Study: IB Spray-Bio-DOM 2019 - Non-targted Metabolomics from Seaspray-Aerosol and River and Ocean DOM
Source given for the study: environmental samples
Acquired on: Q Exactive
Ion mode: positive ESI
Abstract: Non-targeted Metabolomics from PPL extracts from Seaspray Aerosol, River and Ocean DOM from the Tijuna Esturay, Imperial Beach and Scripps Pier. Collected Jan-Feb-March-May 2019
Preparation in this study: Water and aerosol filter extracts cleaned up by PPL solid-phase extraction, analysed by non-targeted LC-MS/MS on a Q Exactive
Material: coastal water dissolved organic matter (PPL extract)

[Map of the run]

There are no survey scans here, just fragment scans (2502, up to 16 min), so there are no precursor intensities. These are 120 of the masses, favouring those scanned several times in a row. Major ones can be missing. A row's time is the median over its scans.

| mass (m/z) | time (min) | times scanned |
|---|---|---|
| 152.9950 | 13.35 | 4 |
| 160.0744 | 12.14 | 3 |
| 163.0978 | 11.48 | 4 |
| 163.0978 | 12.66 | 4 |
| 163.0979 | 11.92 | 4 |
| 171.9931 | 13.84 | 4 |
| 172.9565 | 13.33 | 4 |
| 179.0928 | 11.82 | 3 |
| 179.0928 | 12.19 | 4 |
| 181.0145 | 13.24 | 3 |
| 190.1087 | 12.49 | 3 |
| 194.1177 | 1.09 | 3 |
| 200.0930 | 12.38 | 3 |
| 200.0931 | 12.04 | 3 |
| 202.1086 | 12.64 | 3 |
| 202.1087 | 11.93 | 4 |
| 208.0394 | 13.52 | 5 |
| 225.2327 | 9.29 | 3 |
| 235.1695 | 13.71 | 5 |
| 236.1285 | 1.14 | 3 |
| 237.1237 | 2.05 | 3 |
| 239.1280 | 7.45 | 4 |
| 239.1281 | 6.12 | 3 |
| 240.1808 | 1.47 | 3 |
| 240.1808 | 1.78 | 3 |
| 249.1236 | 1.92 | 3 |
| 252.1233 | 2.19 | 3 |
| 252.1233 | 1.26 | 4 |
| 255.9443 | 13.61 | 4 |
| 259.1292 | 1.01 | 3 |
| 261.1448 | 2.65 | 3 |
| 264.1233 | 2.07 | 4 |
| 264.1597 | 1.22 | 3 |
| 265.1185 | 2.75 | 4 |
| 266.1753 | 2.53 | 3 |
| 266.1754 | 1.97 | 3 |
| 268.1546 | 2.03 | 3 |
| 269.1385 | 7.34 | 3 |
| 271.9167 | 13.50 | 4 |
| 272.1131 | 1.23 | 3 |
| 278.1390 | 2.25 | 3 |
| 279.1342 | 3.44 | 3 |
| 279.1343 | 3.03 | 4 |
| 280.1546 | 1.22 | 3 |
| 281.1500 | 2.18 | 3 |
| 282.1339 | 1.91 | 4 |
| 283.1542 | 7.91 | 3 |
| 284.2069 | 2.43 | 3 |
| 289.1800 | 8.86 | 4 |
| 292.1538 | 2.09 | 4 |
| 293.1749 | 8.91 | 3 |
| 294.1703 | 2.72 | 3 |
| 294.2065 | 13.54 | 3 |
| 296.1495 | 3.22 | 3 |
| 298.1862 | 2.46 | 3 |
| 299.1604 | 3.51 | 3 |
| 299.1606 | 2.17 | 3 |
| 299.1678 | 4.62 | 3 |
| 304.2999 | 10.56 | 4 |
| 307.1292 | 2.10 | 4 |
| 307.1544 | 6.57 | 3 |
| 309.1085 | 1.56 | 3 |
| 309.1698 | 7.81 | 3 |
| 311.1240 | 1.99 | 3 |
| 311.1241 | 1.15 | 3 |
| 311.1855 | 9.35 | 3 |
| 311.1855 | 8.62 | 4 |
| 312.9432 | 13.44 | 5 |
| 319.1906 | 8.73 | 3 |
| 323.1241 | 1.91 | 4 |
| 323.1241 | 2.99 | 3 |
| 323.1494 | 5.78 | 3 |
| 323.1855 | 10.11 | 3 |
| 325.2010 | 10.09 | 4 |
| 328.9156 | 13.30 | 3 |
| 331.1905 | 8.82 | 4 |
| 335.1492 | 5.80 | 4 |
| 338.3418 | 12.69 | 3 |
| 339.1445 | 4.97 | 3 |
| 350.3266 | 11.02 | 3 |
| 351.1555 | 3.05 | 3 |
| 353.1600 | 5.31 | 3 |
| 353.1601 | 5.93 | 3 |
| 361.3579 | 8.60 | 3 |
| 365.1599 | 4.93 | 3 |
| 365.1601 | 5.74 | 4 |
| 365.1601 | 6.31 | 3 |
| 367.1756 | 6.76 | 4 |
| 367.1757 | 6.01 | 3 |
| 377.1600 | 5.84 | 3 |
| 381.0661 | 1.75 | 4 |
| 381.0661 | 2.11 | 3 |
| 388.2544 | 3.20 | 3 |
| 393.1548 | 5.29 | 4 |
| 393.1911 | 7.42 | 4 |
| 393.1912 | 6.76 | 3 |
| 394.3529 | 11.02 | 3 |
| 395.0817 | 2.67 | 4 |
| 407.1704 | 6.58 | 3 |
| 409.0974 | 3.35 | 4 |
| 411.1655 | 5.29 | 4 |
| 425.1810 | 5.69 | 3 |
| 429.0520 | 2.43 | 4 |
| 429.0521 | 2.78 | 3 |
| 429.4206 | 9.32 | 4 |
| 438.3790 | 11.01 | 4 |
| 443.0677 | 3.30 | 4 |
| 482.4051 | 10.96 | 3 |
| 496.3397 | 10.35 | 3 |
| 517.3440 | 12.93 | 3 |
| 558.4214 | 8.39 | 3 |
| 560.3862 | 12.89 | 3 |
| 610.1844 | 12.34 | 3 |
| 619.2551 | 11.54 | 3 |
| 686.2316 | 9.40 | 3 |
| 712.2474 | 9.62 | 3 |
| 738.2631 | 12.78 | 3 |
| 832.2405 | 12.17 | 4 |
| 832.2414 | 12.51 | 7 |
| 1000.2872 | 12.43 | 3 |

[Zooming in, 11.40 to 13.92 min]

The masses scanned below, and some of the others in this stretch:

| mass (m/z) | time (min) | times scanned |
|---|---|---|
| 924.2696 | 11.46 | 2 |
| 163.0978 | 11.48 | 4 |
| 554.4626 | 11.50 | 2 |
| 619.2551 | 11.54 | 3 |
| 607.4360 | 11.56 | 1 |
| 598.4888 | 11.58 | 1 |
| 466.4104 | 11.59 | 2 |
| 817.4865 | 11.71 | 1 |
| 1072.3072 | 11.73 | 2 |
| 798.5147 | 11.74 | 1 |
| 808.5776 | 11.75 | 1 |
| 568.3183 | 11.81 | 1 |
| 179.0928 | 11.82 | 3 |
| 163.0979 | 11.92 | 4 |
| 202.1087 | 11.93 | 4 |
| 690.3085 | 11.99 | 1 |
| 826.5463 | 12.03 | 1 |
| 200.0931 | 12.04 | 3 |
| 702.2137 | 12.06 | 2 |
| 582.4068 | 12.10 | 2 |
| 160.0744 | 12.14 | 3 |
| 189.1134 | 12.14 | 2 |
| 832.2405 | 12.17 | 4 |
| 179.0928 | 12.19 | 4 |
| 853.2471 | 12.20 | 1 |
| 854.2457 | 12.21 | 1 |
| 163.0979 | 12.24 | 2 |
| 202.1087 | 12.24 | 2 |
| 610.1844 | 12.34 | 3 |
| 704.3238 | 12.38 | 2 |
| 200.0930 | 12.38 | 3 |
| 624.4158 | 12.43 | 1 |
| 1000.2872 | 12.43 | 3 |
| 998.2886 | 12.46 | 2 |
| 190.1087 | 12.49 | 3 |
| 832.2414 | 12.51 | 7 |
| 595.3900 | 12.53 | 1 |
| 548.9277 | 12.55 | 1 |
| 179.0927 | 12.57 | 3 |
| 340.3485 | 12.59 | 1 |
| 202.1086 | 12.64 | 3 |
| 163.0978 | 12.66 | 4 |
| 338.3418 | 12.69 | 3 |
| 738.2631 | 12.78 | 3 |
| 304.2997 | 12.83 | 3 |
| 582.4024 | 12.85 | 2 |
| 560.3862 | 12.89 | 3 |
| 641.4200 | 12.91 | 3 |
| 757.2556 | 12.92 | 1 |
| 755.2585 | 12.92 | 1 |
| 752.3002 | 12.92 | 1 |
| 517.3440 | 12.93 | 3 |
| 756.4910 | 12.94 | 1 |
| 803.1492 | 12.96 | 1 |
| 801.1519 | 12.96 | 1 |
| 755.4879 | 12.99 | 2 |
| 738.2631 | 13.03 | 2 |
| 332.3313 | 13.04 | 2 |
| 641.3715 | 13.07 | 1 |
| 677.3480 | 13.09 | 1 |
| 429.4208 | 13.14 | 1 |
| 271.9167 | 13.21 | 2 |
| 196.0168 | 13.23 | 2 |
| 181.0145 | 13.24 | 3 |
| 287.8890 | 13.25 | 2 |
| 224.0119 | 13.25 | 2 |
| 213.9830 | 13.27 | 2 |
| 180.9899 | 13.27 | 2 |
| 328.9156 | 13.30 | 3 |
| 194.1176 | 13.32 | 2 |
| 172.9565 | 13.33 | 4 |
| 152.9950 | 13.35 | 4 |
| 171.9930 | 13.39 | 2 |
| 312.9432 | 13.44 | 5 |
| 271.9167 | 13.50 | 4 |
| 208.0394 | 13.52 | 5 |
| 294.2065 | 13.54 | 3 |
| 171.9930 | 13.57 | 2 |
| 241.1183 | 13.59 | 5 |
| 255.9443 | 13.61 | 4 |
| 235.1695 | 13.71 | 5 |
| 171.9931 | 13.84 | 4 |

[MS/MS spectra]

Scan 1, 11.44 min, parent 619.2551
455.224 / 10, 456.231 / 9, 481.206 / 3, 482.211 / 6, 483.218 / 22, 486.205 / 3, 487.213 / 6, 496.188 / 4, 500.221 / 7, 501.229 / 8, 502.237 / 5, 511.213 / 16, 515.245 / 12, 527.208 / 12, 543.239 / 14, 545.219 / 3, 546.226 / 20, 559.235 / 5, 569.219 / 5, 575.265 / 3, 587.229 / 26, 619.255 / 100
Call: Ion C36H35N4O6+, likely [M+H]+ of C36H34N4O6; structure open. Confidence 0.96. Class: Tetrapyrroles and derivatives.
Peak formulas, by exact mass:
619.255: C36H35N4O6+ precursor
587.229: C35H31N4O5+ (loss of CH4O)
575.265: C35H35N4O4+ (loss of CO2)
569.219: C35H29N4O4+
559.235: C34H31N4O4+ (loss of C2H4O2)
546.226: C33H30N4O4+•
545.219: C33H29N4O4+ (loss of C3H6O2)
543.239: C34H31N4O3+ (loss of C2H4O3)
527.208: C33H27N4O3+ (loss of C3H8O3)
502.237: C34H32NO3+ (loss of C2H3N3O3)
496.188: C29H26N3O5+ (loss of C7H9NO)
487.213: C31H27N4O2+ (loss of C5H8O4)
483.218: C32H27N4O+ (loss of C4H8O5)
482.211: C34H28NO2+ (loss of C2H7N3O4)
455.224: C31H27N4+ (loss of C5H8O6)

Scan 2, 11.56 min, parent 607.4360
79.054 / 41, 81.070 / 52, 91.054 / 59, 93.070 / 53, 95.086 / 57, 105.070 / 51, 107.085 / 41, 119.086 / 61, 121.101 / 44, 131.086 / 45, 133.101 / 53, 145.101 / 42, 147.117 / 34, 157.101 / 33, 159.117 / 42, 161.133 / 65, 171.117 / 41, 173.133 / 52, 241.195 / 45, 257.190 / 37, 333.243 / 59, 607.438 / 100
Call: Ion formula probably C39H59O5+.
Peak formulas, by exact mass:
607.438: C39H59O5+ precursor
333.243: C21H33O3+
257.190: C18H25O+
241.195: C18H25+
173.133: C13H17+
171.117: C13H15+
161.133: C12H17+
159.117: C12H15+
157.101: C12H13+
147.117: C11H15+
145.101: C11H13+
133.101: C10H13+
131.086: C10H11+
121.101: C9H13+
119.086: C9H11+
107.085: C8H11+
105.070: C8H9+
95.086: C7H11+
93.070: C7H9+
91.054: C7H7+
81.070: C6H9+
79.054: C6H7+

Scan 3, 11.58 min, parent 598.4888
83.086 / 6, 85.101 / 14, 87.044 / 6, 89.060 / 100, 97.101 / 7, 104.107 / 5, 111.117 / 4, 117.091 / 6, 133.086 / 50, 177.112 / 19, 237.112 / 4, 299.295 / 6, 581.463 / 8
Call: The ion is C31H68NO9+. Confidence 1.00. Class: Organooxygen compounds.
Peak formulas, by exact mass:
581.463: C31H65O9+ (loss of NH3)
299.295: C19H39O2+
237.112: C13H17O4+
117.091: C6H13O2+
111.117: C8H15+
97.101: C7H13+
87.044: C4H7O2+
85.101: C6H13+
83.086: C6H11+

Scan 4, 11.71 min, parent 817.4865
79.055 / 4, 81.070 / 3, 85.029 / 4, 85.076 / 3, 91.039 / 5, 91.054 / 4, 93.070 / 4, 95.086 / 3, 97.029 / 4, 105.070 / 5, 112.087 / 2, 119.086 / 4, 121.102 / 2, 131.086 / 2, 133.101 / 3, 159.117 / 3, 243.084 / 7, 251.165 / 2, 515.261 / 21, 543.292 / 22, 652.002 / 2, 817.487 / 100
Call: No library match. No confident formula. Fragments with one fitting formula: 133.101 C10H13+, 131.086 C10H11+, 121.102 C9H13+, 119.086 C9H11+, 112.087 C5H10N3+, 105.070 C8H9+, 97.029 C5H5O2+, 95.086 C7H11+, 93.070 C7H9+, 91.054 C7H7+, 91.039 C3H7O3+, 85.076 C4H9N2+, 85.029 C4H5O2+, 81.070 C6H9+, 79.055 C6H7+.

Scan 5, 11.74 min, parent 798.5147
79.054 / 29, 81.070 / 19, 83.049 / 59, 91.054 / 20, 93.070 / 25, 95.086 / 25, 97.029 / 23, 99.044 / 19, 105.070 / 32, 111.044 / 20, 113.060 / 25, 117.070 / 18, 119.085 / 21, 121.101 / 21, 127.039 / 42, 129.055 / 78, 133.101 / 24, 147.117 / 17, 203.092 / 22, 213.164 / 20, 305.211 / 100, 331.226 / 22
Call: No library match. No confident formula. Fragments with one fitting formula: 147.117 C11H15+, 133.101 C10H13+, 129.055 C6H9O3+, 127.039 C6H7O3+, 121.101 C9H13+, 119.085 C9H11+, 117.070 C9H9+, 113.060 C6H9O2+, 111.044 C6H7O2+, 105.070 C8H9+, 99.044 C5H7O2+, 97.029 C5H5O2+, 95.086 C7H11+, 93.070 C7H9+, 91.054 C7H7+, 83.049 C5H7O+, 81.070 C6H9+, 79.054 C6H7+.

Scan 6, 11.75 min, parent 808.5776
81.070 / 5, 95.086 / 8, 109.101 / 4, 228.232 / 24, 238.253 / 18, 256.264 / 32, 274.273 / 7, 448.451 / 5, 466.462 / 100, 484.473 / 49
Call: Ion C42H82NO13+, likely [M+H]+ of C42H81NO13; structure open. Confidence 0.99. Class: Sphingolipids.
Peak formulas, by exact mass:
484.473: C30H62NO3+
466.462: C30H60NO2+
448.451: C30H58NO+
256.264: C16H34NO+
238.253: C16H32N+
228.232: C14H30NO+
109.101: C8H13+
95.086: C7H11+
81.070: C6H9+

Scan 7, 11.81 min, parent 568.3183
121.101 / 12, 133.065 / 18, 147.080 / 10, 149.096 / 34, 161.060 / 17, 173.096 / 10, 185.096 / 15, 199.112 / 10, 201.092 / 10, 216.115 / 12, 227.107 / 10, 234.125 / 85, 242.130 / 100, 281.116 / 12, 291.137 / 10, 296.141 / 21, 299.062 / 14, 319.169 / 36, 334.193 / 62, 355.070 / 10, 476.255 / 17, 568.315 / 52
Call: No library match. Formula candidates: C33H47NO5P+ 0.12. Fragments with one fitting formula: 149.096 C10H13O+, 121.101 C9H13+.

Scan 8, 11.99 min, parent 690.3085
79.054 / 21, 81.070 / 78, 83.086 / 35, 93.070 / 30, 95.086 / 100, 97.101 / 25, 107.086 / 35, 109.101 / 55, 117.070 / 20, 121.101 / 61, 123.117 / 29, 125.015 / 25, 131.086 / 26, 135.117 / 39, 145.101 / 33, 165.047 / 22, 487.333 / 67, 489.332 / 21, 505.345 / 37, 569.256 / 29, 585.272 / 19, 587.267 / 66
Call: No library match. No confident formula. Fragments with one fitting formula: 145.101 C11H13+, 135.117 C10H15+, 131.086 C10H11+, 123.117 C9H15+, 121.101 C9H13+, 117.070 C9H9+, 109.101 C8H13+, 107.086 C8H11+, 97.101 C7H13+, 95.086 C7H11+, 93.070 C7H9+, 83.086 C6H11+, 81.070 C6H9+, 79.054 C6H7+.

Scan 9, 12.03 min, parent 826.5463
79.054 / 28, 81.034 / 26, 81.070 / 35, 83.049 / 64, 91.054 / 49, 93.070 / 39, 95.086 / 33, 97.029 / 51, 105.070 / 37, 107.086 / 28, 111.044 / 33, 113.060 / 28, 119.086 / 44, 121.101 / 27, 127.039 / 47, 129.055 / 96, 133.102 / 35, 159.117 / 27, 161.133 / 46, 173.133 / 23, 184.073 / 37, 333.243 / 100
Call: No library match. No confident formula. Fragments with one fitting formula: 161.133 C12H17+, 159.117 C12H15+, 133.102 C10H13+, 129.055 C6H9O3+, 127.039 C6H7O3+, 121.101 C9H13+, 119.086 C9H11+, 113.060 C6H9O2+, 111.044 C6H7O2+, 107.086 C8H11+, 105.070 C8H9+, 97.029 C5H5O2+, 95.086 C7H11+, 93.070 C7H9+, 91.054 C7H7+, 83.049 C5H7O+, 81.070 C6H9+, 81.034 C5H5O+, 79.054 C6H7+.

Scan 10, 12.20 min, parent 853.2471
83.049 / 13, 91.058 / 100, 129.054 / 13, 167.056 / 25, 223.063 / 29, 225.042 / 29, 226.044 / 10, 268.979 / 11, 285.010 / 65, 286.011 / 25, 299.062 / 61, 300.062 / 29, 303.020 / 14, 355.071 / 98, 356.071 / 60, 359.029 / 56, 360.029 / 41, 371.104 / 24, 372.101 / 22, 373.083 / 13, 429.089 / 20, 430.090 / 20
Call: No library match. No confident formula. Fragments with one fitting formula: 129.054 C6H9O3+, 83.049 C5H7O+.

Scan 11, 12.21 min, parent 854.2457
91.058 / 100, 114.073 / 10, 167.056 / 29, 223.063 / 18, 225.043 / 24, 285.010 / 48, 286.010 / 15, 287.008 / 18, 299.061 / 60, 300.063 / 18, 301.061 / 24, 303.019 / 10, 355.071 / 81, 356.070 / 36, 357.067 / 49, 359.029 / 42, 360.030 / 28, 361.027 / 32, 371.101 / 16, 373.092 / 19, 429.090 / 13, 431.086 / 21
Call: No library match. No confident formula. Fragments with one fitting formula: 167.056 C6H7N4O2+.

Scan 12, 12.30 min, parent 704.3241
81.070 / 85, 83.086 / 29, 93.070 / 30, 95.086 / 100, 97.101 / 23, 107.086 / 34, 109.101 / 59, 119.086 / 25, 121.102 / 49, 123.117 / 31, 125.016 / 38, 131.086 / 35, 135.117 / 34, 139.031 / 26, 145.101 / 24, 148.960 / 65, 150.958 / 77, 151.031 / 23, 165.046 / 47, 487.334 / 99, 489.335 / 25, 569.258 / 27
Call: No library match. Formula candidates: C40H46F3N3O3P+ 0.83. Top candidate: [M+H]+ of C40H45F3N3O3P. Under C40H46F3N3O3P+: fragment formulas: 145.101 C11H13+, 135.117 C10H15+, 123.117 C9H15+, 109.101 C8H13+, 107.086 C8H11+, 97.101 C7H13+, 95.086 C7H11+, 93.070 C7H9+, 83.086 C6H11+, 81.070 C6H9+.

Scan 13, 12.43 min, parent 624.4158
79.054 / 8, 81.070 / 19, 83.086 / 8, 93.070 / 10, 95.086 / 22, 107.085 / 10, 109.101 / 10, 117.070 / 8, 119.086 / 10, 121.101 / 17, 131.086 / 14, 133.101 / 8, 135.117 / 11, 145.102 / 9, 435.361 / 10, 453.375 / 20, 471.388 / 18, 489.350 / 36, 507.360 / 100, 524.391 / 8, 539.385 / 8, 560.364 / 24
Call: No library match. No confident formula. Fragments with one fitting formula: 145.102 C11H13+, 135.117 C10H15+, 133.101 C10H13+, 131.086 C10H11+, 121.101 C9H13+, 119.086 C9H11+, 117.070 C9H9+, 109.101 C8H13+, 107.085 C8H11+, 95.086 C7H11+, 93.070 C7H9+, 83.086 C6H11+, 81.070 C6H9+, 79.054 C6H7+.

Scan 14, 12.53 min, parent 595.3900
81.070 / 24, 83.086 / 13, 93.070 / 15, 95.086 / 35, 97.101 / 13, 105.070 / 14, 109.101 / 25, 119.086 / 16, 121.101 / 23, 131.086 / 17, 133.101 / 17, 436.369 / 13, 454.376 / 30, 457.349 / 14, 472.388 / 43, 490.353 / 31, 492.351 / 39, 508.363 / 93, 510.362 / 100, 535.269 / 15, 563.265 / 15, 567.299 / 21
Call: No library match. No confident formula. Fragments with one fitting formula: 133.101 C10H13+, 131.086 C10H11+, 121.101 C9H13+, 119.086 C9H11+, 109.101 C8H13+, 105.070 C8H9+, 97.101 C7H13+, 95.086 C7H11+, 93.070 C7H9+, 83.086 C6H11+, 81.070 C6H9+.

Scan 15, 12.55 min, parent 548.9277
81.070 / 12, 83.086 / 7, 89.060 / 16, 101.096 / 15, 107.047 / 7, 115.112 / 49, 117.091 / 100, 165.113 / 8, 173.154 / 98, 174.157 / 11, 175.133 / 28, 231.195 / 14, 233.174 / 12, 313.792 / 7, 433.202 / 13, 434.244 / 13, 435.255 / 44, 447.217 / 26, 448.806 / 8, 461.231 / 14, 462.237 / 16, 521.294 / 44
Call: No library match. No confident formula. Fragments with one fitting formula: 173.154 C10H21O2+, 165.113 C8H13N4+, 117.091 C6H13O2+, 115.112 C7H15O+, 101.096 C6H13O+, 89.060 C4H9O2+, 83.086 C6H11+, 81.070 C6H9+.

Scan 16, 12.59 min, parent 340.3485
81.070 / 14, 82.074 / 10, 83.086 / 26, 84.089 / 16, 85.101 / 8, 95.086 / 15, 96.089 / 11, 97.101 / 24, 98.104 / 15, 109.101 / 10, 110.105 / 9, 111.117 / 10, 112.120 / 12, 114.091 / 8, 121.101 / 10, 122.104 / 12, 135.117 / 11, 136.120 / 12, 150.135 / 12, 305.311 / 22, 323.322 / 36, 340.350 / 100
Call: The ion is C22H44NO+. The selected precursor is its M+2 isotope peak.

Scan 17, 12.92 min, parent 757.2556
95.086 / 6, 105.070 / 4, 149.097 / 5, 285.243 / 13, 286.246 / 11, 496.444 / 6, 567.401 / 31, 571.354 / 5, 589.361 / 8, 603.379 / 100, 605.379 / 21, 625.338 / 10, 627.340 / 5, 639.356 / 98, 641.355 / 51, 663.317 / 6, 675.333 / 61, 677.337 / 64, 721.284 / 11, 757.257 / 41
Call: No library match. No confident formula. Fragments with one fitting formula: 149.097 C10H13O+, 95.086 C7H11+.

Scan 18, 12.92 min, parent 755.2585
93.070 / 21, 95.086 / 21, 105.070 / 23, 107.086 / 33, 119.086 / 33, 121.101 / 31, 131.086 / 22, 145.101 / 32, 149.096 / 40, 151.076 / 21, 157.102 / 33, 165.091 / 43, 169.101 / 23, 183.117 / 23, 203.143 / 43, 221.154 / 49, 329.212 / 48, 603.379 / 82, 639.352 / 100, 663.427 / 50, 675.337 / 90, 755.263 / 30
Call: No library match. No confident formula. Fragments with one fitting formula: 169.101 C13H13+, 165.091 C10H13O2+, 157.102 C12H13+, 151.076 C9H11O2+, 149.096 C10H13O+, 145.101 C11H13+, 131.086 C10H11+, 121.101 C9H13+, 119.086 C9H11+, 107.086 C8H11+, 105.070 C8H9+, 95.086 C7H11+, 93.070 C7H9+.

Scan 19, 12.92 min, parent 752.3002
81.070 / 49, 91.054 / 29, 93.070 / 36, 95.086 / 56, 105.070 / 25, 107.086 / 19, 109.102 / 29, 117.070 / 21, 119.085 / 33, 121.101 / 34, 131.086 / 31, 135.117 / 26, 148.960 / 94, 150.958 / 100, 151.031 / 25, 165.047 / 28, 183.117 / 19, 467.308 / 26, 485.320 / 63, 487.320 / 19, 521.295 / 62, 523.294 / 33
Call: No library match. No confident formula. Fragments with one fitting formula: 135.117 C10H15+, 131.086 C10H11+, 121.101 C9H13+, 119.085 C9H11+, 117.070 C9H9+, 109.102 C8H13+, 107.086 C8H11+, 105.070 C8H9+, 95.086 C7H11+, 93.070 C7H9+, 91.054 C7H7+, 81.070 C6H9+.

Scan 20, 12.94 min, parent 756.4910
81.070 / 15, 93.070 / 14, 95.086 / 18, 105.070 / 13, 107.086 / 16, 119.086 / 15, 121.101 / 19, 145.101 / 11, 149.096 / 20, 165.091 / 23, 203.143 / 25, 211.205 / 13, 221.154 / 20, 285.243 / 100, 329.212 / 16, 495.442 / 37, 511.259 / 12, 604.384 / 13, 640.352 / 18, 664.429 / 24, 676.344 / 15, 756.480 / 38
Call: Ion formula probably C37H74NO12S+. Confidence 0.88. Class: Glycerolipids.
Peak formulas, by exact mass:
664.429: C33H62NO12+
511.259: C23H43O10S+
495.442: C31H59O4+
329.212: C21H29O3+
285.243: C17H33O3+
221.154: C14H21O2+
211.205: C14H27O+
203.143: C14H19O+
165.091: C10H13O2+
149.096: C10H13O+
145.101: C11H13+
121.101: C9H13+
119.086: C9H11+
107.086: C8H11+
105.070: C8H9+
95.086: C7H11+
93.070: C7H9+
81.070: C6H9+

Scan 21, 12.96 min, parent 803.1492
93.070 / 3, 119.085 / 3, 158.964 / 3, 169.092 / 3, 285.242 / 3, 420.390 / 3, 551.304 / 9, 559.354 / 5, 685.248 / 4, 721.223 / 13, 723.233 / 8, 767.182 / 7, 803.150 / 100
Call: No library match. No confident formula. Fragments with one fitting formula: 119.085 C9H11+, 93.070 C7H9+.

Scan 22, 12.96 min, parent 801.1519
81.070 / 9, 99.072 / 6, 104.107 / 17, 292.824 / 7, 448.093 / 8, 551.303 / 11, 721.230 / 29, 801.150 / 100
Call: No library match. No confident formula. Fragments with one fitting formula: 104.107 C5H14NO+, 81.070 C6H9+.

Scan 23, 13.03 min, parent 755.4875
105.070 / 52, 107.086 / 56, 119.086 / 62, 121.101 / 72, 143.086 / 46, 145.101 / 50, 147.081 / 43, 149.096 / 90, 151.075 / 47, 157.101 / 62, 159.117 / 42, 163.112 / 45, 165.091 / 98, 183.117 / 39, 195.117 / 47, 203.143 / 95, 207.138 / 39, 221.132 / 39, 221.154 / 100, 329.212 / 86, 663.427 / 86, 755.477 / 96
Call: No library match. Formula candidates: C48H67O7+ 0.42. Fragments with one fitting formula: 165.091 C10H13O2+, 163.112 C11H15O+, 159.117 C12H15+, 157.101 C12H13+, 151.075 C9H11O2+, 149.096 C10H13O+, 145.101 C11H13+, 143.086 C11H11+, 121.101 C9H13+, 119.086 C9H11+, 107.086 C8H11+, 105.070 C8H9+.

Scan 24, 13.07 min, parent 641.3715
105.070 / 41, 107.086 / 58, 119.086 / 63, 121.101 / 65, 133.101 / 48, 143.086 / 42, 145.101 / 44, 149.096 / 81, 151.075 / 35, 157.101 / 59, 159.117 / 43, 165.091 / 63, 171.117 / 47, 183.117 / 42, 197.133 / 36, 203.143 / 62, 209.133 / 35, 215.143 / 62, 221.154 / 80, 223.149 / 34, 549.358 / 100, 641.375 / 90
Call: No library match. No confident formula. Fragments with one fitting formula: 171.117 C13H15+, 165.091 C10H13O2+, 159.117 C12H15+, 157.101 C12H13+, 151.075 C9H11O2+, 149.096 C10H13O+, 145.101 C11H13+, 143.086 C11H11+, 133.101 C10H13+, 121.101 C9H13+, 119.086 C9H11+, 107.086 C8H11+, 105.070 C8H9+.

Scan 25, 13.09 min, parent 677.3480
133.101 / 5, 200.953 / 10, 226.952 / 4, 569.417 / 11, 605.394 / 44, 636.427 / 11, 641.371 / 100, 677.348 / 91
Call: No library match. No confident formula. Neutral losses: HCl to 641.371. Fragments with one fitting formula: 133.101 C10H13+.

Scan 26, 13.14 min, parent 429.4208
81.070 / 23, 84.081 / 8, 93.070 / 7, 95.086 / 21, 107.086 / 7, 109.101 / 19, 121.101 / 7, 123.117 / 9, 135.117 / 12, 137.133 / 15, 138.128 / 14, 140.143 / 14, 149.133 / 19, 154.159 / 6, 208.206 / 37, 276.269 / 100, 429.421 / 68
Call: Tentatively CC(C)=CCNCCCCN(CC=C(C)C)CC1C(C)=CCC2C(C)(C)CCCC12C or a related isomer (C29H52N2, [M+H]+). Confidence 0.51.
Peak formulas, by exact mass:
429.421: C29H53N2+ precursor
276.269: C19H34N+ (loss of C10H19N)
208.206: C14H26N+
154.159: C10H20N+
149.133: C11H17+
140.143: C9H18N+
138.128: C9H16N+
137.133: C10H17+
135.117: C10H15+
123.117: C9H15+
121.101: C9H13+
109.101: C8H13+
107.086: C8H11+
95.086: C7H11+
93.070: C7H9+
84.081: C5H10N+
81.070: C6H9+
Chance of each structure for C29H52N2 [M+H]+:
CC(C)=CCNCCCCN(CC=C(C)C)CC1C(C)=CCC2C(C)(C)CCCC12C, p=0.19
CC(C)=CCCC(C)=CCCC(C)=CCNCCCCNCC=C(C)CCC=C(C)C (in silico), p=0.10
none of these, p=0.71

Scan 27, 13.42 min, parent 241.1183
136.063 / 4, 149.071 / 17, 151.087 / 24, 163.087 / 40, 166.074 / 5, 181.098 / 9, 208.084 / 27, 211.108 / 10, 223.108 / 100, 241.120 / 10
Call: Ion C11H17N2O4+, likely [M+H]+ of C11H16N2O4; structure open. Confidence 0.99.
Peak formulas, by exact mass:
241.120: C11H17N2O4+ precursor
223.108: C11H15N2O3+ (loss of H2O)
211.108: C10H15N2O3+ (loss of CH2O)
208.084: C10H12N2O3+•
181.098: C9H13N2O2+ (loss of C2H4O2)
163.087: C9H11N2O+ (loss of C2H6O3)
151.087: C8H11N2O+ (loss of C3H6O3)
149.071: C8H9N2O+ (loss of C3H8O3)

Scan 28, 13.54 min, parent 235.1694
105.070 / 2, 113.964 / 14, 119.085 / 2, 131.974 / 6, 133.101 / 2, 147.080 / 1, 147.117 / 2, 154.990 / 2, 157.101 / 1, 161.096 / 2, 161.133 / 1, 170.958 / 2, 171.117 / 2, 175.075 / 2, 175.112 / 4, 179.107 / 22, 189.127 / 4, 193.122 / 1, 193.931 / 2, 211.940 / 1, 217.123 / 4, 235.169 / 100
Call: The ion is C15H23O2+. Confidence 0.99.
Peak formulas, by exact mass:
235.169: C15H23O2+ precursor
193.122: C12H17O2+ (loss of C3H6)
189.127: C13H17O+ (loss of C2H6O)
179.107: C11H15O2+ (loss of C4H8)
175.112: C12H15O+ (loss of C3H8O)
171.117: C13H15+
161.133: C12H17+ (loss of C3H6O2)
161.096: C11H13O+ (loss of C4H10O)
157.101: C12H13+
147.117: C11H15+ (loss of C4H8O2)
147.080: C10H11O+ (loss of C5H12O)
133.101: C10H13+ (loss of C5H10O2)
119.085: C9H11+ (loss of C6H12O2)
105.070: C8H9+ (loss of C7H14O2)
Chance of each structure for C15H22O2 [M+H]+:
Petasol, C=C(C)C1CC2(C)C(=CC1=O)CCC(O)C2C, p=0.21
Acremeremophilane G, C=C(C)C1CC2(C)C(=CC1=O)CC(O)CC2C, p=0.05
Hydroxyisopatchoulenone, C=C(C)C1CCC(C)C2CC(=O)C(C)=C2C1O, p=0.04
none of these, p=0.70

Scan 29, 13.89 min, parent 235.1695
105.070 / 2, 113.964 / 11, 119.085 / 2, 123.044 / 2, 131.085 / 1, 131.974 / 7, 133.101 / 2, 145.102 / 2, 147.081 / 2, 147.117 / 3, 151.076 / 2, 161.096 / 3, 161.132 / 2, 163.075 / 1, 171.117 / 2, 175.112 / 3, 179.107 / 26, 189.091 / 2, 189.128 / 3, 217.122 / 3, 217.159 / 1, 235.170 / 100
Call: Ion C15H23O2+, likely [M+H]+ of C15H22O2; structure open. Confidence 0.84.
Peak formulas, by exact mass:
235.170: C15H23O2+ precursor
217.159: C15H21O+ (loss of H2O)
189.128: C13H17O+ (loss of C2H6O)
179.107: C11H15O2+ (loss of C4H8)
175.112: C12H15O+ (loss of C3H8O)
171.117: C13H15+
163.075: C10H11O2+ (loss of C5H12)
161.132: C12H17+ (loss of C3H6O2)
161.096: C11H13O+ (loss of C4H10O)
151.076: C9H11O2+ (loss of C6H12)
147.117: C11H15+ (loss of C4H8O2)
147.081: C10H11O+ (loss of C5H12O)
145.102: C11H13+ (loss of C4H10O2)
133.101: C10H13+ (loss of C5H10O2)
131.085: C10H11+ (loss of C5H12O2)
123.044: C7H7O2+ (loss of C8H16)
119.085: C9H11+ (loss of C6H12O2)
105.070: C8H9+ (loss of C7H14O2)
Chance of each structure for C15H22O2 [M+H]+:
3,5-Ditert-butyl-4-hydroxybenzaldehyde, CC(C)(C)c1cc(C=O)cc(C(C)(C)C)c1O, p=0.16
3,5-Di-tert-butylsalicylaldehyde, CC(C)(C)c1cc(C=O)c(O)c(C(C)(C)C)c1, p=0.07
Petasol, C=C(C)C1CC2(C)C(=CC1=O)CCC(O)C2C, p=0.05
none of these, p=0.72

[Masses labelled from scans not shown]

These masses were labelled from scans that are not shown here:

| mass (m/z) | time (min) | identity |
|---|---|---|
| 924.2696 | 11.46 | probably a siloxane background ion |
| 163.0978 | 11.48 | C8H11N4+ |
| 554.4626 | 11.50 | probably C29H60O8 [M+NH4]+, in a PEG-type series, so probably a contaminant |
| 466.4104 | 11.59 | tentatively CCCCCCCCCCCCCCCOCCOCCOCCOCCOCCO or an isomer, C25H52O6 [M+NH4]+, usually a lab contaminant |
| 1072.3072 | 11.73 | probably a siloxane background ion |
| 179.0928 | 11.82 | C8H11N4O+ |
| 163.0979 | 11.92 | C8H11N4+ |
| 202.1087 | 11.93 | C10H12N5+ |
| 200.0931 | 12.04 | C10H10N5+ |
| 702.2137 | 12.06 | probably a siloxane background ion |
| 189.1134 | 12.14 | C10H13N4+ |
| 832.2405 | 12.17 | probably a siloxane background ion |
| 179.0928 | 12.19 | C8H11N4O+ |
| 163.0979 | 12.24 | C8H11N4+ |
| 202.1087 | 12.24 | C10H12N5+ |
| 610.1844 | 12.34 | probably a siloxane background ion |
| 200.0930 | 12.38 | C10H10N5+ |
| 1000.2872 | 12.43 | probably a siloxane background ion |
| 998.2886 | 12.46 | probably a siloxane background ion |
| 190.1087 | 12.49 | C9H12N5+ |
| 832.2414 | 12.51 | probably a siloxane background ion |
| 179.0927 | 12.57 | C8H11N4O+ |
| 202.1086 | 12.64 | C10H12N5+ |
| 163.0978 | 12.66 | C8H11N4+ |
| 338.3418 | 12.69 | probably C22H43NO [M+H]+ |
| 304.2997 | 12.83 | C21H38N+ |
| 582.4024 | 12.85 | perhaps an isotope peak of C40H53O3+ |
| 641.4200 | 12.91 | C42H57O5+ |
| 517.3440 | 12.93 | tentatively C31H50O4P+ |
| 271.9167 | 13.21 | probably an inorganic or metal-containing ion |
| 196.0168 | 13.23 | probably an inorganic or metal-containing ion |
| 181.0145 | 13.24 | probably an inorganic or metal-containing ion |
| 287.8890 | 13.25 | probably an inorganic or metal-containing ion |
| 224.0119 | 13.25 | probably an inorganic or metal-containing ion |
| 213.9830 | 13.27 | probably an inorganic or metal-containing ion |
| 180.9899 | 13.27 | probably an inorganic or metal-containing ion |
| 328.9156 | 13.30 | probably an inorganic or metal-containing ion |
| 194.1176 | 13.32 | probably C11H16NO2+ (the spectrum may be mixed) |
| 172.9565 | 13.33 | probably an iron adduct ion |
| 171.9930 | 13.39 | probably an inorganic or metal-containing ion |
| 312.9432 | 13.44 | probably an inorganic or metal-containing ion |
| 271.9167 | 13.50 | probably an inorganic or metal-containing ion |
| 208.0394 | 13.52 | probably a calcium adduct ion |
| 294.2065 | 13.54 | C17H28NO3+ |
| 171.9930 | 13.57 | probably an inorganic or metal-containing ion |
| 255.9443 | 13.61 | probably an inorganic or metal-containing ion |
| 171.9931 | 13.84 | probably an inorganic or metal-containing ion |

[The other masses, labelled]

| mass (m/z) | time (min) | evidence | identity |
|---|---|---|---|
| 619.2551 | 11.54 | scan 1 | probably C36H34N4O6 [M+H]+ |
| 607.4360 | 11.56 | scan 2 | tentatively C39H59O5+ |
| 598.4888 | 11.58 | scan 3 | C31H68NO9+, in a PEG-type series, so probably a contaminant |
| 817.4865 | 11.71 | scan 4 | unknown |
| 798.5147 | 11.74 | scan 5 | unknown |
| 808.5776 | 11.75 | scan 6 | probably C42H81NO13 [M+H]+ |
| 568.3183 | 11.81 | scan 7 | unknown |
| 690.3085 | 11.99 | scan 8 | unknown |
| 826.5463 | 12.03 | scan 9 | unknown |
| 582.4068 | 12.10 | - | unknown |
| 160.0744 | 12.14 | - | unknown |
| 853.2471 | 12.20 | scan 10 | unknown |
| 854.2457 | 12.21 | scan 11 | unknown |
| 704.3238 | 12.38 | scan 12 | unknown |
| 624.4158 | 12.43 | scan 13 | unknown |
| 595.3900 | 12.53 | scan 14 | unknown |
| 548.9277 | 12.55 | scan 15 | unknown |
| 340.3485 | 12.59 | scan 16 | perhaps an isotope peak of C22H44NO+ |
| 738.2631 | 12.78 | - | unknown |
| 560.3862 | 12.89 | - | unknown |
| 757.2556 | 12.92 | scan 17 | unknown |
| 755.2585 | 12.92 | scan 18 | unknown |
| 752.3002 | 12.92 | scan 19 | unknown |
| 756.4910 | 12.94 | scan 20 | tentatively C37H74NO12S+ |
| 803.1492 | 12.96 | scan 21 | unknown |
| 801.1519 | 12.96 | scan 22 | unknown |
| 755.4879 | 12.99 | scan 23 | unknown |
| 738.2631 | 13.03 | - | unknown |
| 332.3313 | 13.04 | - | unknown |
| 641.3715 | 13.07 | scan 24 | unknown |
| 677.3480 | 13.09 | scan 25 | unknown |
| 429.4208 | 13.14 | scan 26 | tentatively CC(C)=CCNCCCCN(CC=C(C)C)CC1C(C)=CCC2C(C)(C)CCCC12C or an isomer, C29H52N2 [M+H]+ |
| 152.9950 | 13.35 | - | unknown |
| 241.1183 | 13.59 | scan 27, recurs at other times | probably C11H16N2O4 [M+H]+ (perhaps background, or a peak's tail) |
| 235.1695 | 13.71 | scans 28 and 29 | probably C15H22O2 [M+H]+ |